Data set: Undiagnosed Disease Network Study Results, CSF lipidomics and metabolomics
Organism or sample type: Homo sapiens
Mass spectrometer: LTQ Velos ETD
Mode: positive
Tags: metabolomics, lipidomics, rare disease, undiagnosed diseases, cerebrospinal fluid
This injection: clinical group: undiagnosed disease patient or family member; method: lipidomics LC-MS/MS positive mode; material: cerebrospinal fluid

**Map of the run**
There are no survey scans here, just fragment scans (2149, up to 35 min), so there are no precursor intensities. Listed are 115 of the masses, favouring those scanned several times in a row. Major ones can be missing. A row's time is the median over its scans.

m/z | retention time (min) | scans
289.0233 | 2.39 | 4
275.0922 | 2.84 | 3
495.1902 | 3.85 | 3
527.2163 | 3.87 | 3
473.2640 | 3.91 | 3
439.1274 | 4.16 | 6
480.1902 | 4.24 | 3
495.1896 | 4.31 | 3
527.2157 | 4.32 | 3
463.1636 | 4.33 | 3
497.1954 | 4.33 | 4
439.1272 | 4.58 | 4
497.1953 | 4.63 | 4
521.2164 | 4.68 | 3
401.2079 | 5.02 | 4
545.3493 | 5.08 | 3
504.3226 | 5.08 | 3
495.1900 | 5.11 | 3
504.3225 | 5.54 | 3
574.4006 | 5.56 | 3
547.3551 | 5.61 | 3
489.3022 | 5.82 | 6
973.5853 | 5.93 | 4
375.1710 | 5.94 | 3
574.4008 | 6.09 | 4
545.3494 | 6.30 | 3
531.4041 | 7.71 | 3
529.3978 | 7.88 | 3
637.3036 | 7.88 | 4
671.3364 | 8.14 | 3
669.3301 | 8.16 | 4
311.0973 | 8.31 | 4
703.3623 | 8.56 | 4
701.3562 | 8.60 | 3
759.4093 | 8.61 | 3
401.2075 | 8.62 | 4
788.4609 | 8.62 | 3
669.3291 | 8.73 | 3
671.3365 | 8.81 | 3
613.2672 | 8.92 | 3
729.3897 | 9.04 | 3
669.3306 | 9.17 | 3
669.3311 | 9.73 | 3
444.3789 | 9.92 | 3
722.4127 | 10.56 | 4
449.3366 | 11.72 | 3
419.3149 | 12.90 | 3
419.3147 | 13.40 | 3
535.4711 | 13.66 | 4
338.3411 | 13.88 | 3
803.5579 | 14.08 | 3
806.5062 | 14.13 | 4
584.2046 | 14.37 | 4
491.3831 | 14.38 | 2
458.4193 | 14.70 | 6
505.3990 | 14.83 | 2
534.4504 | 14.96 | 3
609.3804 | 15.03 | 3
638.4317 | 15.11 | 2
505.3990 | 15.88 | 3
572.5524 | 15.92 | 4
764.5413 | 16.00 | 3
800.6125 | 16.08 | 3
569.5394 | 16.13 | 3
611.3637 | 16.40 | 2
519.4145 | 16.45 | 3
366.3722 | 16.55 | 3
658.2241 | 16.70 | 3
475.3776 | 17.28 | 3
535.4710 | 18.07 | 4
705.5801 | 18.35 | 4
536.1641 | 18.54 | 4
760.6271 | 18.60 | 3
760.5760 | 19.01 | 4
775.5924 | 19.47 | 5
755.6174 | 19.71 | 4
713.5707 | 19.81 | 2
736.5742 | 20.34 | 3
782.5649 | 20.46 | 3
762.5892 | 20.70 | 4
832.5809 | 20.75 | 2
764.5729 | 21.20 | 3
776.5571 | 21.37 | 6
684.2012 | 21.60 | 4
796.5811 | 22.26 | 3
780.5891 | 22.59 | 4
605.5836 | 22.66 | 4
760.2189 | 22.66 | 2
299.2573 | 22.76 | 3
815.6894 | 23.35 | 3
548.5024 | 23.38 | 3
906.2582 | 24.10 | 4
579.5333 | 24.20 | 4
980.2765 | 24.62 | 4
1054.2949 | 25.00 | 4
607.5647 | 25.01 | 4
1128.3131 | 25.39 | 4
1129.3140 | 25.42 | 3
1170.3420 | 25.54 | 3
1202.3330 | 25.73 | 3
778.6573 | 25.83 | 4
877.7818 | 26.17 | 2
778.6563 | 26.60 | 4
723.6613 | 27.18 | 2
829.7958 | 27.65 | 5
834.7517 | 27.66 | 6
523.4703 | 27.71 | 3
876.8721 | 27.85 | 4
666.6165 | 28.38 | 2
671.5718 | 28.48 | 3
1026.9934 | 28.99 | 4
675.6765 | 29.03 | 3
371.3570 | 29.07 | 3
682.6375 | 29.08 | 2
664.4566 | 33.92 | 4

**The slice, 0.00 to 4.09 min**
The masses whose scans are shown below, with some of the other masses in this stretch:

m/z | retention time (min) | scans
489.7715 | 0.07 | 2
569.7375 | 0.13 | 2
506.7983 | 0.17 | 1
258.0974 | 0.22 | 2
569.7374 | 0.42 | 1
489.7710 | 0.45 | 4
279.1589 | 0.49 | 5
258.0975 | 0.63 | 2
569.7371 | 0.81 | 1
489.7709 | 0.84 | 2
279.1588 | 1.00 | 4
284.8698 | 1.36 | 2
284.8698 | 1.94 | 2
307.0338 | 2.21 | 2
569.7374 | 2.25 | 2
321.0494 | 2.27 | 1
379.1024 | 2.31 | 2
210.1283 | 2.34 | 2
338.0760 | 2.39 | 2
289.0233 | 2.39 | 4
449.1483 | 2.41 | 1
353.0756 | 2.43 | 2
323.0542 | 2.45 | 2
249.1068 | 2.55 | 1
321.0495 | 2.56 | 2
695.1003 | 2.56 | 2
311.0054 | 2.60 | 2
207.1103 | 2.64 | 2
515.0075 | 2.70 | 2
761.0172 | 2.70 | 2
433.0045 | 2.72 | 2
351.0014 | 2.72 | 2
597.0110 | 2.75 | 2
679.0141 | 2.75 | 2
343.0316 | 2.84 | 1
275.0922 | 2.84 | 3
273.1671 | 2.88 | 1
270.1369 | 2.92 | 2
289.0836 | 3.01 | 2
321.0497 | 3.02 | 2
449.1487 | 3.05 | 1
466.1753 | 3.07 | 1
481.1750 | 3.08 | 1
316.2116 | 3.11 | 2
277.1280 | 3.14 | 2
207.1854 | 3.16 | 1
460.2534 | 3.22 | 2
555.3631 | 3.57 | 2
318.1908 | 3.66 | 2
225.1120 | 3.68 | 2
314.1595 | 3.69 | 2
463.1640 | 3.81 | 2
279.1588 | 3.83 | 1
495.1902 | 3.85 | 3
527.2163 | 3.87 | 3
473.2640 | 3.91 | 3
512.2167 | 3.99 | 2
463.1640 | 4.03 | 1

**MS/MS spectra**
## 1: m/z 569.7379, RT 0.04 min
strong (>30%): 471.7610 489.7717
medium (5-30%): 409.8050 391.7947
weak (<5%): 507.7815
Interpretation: Likely inorganic or metal-containing ion. Estimated probability 0.80.

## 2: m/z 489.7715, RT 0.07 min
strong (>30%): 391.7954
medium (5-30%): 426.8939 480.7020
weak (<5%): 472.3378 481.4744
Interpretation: Likely inorganic or metal-containing ion. A better scan would help confirm this. Estimated probability 0.78.

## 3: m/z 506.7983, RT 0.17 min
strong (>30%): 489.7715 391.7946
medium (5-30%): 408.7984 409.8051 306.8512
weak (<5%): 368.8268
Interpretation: Likely inorganic or metal-containing ion. Estimated probability 0.80.

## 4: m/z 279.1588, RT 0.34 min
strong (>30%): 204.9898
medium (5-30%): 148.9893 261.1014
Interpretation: Ion formula C16H23O4+; adduct and structure open. A better scan would help confirm this. Some main peaks are unassigned, so the spectrum may be mixed.

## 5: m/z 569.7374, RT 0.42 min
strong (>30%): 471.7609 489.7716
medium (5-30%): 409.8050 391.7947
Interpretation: Likely inorganic or metal-containing ion. Estimated probability 0.80.

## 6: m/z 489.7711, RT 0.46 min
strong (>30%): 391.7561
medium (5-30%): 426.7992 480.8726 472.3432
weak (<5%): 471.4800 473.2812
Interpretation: Likely inorganic or metal-containing ion. A better scan would help confirm this. Estimated probability 0.78.

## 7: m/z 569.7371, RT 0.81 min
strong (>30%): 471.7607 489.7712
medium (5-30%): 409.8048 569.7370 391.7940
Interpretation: Likely inorganic or metal-containing ion. Estimated probability 0.80.

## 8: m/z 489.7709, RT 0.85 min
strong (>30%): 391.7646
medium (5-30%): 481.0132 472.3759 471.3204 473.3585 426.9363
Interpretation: Likely inorganic or metal-containing ion. A better scan would help confirm this. Estimated probability 0.78.

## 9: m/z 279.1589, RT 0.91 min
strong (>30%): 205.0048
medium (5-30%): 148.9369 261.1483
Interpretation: Ion formula C16H23O4+; adduct and structure open. A better scan would help confirm this. Some main peaks are unassigned, so the spectrum may be mixed.

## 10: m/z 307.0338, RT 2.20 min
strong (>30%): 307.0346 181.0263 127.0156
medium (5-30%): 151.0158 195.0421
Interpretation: Tentative composition C7H17O9P2+. Another ion of the same compound would help confirm this. Estimated probability 0.71.
Peak assignments: 127.0156 C2H8O4P+; 151.0158 C4H8O4P+; 181.0263 C5H10O5P+; 195.0421 C6H12O5P+; 307.0346 precursor

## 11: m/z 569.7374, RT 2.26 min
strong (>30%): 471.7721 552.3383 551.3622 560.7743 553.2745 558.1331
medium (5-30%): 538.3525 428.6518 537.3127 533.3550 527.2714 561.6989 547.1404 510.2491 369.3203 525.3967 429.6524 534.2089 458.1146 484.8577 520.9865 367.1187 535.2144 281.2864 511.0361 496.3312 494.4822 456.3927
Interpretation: Likely inorganic or metal-containing ion. A better scan would help confirm this. Estimated probability 0.78.

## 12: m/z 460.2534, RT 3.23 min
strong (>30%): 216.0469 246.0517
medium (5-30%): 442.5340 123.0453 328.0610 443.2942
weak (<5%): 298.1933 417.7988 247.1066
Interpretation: Tentative composition C22H38NO9+. A better scan would help confirm this. Estimated probability 0.85.
Peak assignments: 246.0517 C13H10O5+•

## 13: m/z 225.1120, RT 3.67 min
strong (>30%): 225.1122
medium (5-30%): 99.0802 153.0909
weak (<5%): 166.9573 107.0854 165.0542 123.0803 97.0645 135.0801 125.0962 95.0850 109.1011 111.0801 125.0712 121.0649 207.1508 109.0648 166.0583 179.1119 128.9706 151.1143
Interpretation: Tentative composition C12H17O4+. A better scan would help confirm this. Estimated probability 0.88.
Peak assignments: 95.0850 C7H11+; 97.0645 C6H9O+; 99.0802 C6H11O+; 107.0854 C8H11+; 109.0648 C7H9O+; 109.1011 C8H13+; 111.0801 C7H11O+; 121.0649 C8H9O+; 123.0803 C8H11O+; 125.0962 C8H13O+; 135.0801 C9H11O+ (loss of C3H6O3); 153.0909 C9H13O2+ (loss of C3H4O2); 165.0542 C9H9O3+ (loss of C3H8O); 225.1122 precursor

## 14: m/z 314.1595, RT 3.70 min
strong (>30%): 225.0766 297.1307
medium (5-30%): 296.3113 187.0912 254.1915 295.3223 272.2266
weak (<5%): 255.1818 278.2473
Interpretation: Tentative composition C15H24NO6+.

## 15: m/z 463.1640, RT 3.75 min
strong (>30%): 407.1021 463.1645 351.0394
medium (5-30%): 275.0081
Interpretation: Neutral losses: C4H8 to 407.1021. Formula candidates: C20H33O8P2+ 0.37.

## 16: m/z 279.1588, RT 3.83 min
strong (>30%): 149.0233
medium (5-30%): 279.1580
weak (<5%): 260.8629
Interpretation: [M+H]+ of C16H22O4; a weak lead is Dibutyl phthalate, CCCCOC(=O)c1ccccc1C(=O)OCCCC or something close to it. Estimated probability 0.51. Likely class: Benzene and substituted derivatives.
Peak assignments: 149.0233 C8H5O3+; 279.1580 precursor

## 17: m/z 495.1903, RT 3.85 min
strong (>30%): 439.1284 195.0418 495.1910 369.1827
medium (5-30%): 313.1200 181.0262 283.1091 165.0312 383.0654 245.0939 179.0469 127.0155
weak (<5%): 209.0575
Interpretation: Neutral losses: C4H8 to 439.1284. Formula candidates: C21H37O9P2+ 0.76. Top candidate: [M+H]+ of C21H36O9P2. Under C21H37O9P2+: fragment formulas: 439.1284 C17H29O9P2+, 383.0654 C13H21O9P2+, 369.1827 C19H30O5P+, 313.1200 C15H22O5P+, 283.1091 C14H20O4P+, 245.0939 C11H18O4P+, 209.0575 C7H14O5P+, 195.0418 C6H12O5P+, 181.0262 C5H10O5P+, 179.0469 C6H12O4P+, 165.0312 C5H10O4P+, 127.0155 C2H8O4P+.

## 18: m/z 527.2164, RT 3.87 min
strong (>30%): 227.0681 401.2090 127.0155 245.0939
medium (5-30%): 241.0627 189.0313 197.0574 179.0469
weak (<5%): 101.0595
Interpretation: C22H41O10P2+; most likely C22H40O10P2 as [M+H]+. No structure assigned. Estimated probability 0.81.
Ranked candidates for C22H40O10P2 [M+H]+: 0.14 COP(=O)(OC)OCC(CO)(CO)COP(=O)(OC)Oc1ccc(C(C)(C)C)cc1C(C)(C)C (in silico); 0.86 other
Peak assignments: 101.0595 C5H9O2+; 127.0155 C2H8O4P+; 179.0469 C6H12O4P+; 189.0313 C7H10O4P+; 197.0574 C6H14O5P+; 227.0681 C7H16O6P+; 241.0627 C11H14O4P+; 245.0939 C11H18O4P+; 401.2090 C20H34O6P+

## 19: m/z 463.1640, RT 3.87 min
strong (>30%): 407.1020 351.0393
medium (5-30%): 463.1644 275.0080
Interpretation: Neutral losses: C4H8 to 407.1020. Formula candidates: C20H33O8P2+ 0.38.

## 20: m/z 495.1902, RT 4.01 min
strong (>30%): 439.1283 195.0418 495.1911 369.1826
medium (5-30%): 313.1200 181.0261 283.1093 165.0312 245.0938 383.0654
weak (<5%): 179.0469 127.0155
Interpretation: Neutral losses: C4H8 to 439.1283. Formula candidates: C21H37O9P2+ 0.78. Top candidate: [M+H]+ of C21H36O9P2. Under C21H37O9P2+: fragments: 439.1283 C17H29O9P2+, 383.0654 C13H21O9P2+, 369.1826 C19H30O5P+, 313.1200 C15H22O5P+, 283.1093 C14H20O4P+, 245.0938 C11H18O4P+, 195.0418 C6H12O5P+, 181.0261 C5H10O5P+, 179.0469 C6H12O4P+, 165.0312 C5H10O4P+, 127.0155 C2H8O4P+.

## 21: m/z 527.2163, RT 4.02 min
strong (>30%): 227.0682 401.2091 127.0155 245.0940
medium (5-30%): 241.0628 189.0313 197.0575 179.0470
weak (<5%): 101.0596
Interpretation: C22H41O10P2+; most likely C22H40O10P2 as [M+H]+. No structure assigned. Estimated probability 0.81.
Ranked candidates for C22H40O10P2 [M+H]+: 0.14 COP(=O)(OC)OCC(CO)(CO)COP(=O)(OC)Oc1ccc(C(C)(C)C)cc1C(C)(C)C (in silico); 0.86 other
Peak assignments: 101.0596 C5H9O2+; 127.0155 C2H8O4P+; 179.0470 C6H12O4P+; 189.0313 C7H10O4P+; 197.0575 C6H14O5P+; 227.0682 C7H16O6P+; 241.0628 C11H14O4P+; 245.0940 C11H18O4P+; 401.2091 C20H34O6P+

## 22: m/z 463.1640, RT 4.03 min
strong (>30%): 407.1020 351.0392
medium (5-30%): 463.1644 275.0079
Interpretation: Neutral losses: C4H8 to 407.1020. Formula candidates: C20H33O8P2+ 0.40.

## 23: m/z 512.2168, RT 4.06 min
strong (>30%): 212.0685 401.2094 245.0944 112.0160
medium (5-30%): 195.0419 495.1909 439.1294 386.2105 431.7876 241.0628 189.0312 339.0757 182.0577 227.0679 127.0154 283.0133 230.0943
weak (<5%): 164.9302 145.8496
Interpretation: Neutral losses: NH3 to 495.1909. Formula candidates: C21H40NO9P2+ 0.63; C30H30N3O5+ 0.34. Under C21H40NO9P2+: assigned ions: 495.1909 C21H37O9P2+, 439.1294 C17H29O9P2+, 401.2094 C20H34O6P+, 386.2105 C19H33NO5P+, 339.0757 C12H21O7P2+, 283.0133 C8H13O7P2+, 245.0944 C11H18O4P+, 241.0628 C11H14O4P+, 230.0943 C10H17NO3P+, 227.0679 C7H16O6P+, 212.0685 C6H15NO5P+, 195.0419 C6H12O5P+, 189.0312 C7H10O4P+, 182.0577 C5H13NO4P+, 127.0154 C2H8O4P+.

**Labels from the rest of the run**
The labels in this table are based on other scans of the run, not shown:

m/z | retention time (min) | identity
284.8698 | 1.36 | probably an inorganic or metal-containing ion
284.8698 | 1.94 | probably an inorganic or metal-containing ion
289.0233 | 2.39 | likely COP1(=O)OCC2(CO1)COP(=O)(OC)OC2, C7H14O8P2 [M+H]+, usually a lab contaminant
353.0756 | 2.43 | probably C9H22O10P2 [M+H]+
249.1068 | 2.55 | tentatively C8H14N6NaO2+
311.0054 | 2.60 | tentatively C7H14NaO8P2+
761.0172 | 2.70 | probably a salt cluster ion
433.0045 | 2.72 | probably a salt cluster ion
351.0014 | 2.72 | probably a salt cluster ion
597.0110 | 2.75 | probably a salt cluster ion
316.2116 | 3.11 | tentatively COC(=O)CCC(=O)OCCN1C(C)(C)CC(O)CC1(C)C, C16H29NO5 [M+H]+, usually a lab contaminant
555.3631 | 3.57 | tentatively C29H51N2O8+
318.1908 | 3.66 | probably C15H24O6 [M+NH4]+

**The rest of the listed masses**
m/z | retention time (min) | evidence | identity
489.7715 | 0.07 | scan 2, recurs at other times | probably an inorganic or metal-containing ion (perhaps background, or a peak's tail)
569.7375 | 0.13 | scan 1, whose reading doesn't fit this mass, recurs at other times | unlabelled (perhaps background, or a peak's tail)
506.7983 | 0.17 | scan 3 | probably an inorganic or metal-containing ion
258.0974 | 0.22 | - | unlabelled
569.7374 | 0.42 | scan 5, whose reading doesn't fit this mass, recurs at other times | unlabelled (perhaps background, or a peak's tail)
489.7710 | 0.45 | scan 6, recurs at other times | probably an inorganic or metal-containing ion (perhaps background, or a peak's tail)
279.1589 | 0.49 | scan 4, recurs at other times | probably C16H23O4+ (the spectrum may be mixed) (perhaps background, or a peak's tail)
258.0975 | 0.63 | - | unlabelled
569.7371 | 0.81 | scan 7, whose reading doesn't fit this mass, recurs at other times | unlabelled (perhaps background, or a peak's tail)
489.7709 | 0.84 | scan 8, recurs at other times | probably an inorganic or metal-containing ion (perhaps background, or a peak's tail)
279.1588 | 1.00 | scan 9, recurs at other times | probably C16H23O4+ (the spectrum may be mixed) (perhaps background, or a peak's tail)
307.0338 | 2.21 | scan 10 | tentatively C7H17O9P2+
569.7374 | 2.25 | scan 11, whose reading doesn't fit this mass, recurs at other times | unlabelled (perhaps background, or a peak's tail)
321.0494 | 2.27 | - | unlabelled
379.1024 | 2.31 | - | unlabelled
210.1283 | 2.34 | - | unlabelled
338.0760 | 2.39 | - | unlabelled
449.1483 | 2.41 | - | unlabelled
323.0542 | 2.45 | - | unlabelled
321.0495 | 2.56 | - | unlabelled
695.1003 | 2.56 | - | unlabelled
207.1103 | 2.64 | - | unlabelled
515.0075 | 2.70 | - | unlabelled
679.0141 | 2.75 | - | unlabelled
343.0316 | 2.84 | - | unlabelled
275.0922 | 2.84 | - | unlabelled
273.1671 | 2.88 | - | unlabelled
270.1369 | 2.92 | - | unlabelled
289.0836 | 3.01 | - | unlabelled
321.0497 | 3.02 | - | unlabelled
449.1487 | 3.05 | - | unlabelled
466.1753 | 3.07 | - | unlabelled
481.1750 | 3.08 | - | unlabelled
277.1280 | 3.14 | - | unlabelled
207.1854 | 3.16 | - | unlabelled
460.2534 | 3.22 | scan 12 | tentatively C22H38NO9+
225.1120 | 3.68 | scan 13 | tentatively C12H17O4+
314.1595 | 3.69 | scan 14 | tentatively C15H24NO6+
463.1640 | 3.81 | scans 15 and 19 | unlabelled
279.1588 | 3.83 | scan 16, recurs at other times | tentatively Dibutyl phthalate or an isomer, C16H22O4 [M+H]+, usually a lab contaminant (perhaps background, or a peak's tail)
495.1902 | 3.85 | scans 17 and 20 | unlabelled
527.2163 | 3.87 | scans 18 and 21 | probably C22H40O10P2 [M+H]+
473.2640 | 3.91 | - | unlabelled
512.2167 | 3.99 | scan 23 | unlabelled
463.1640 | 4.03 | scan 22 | unlabelled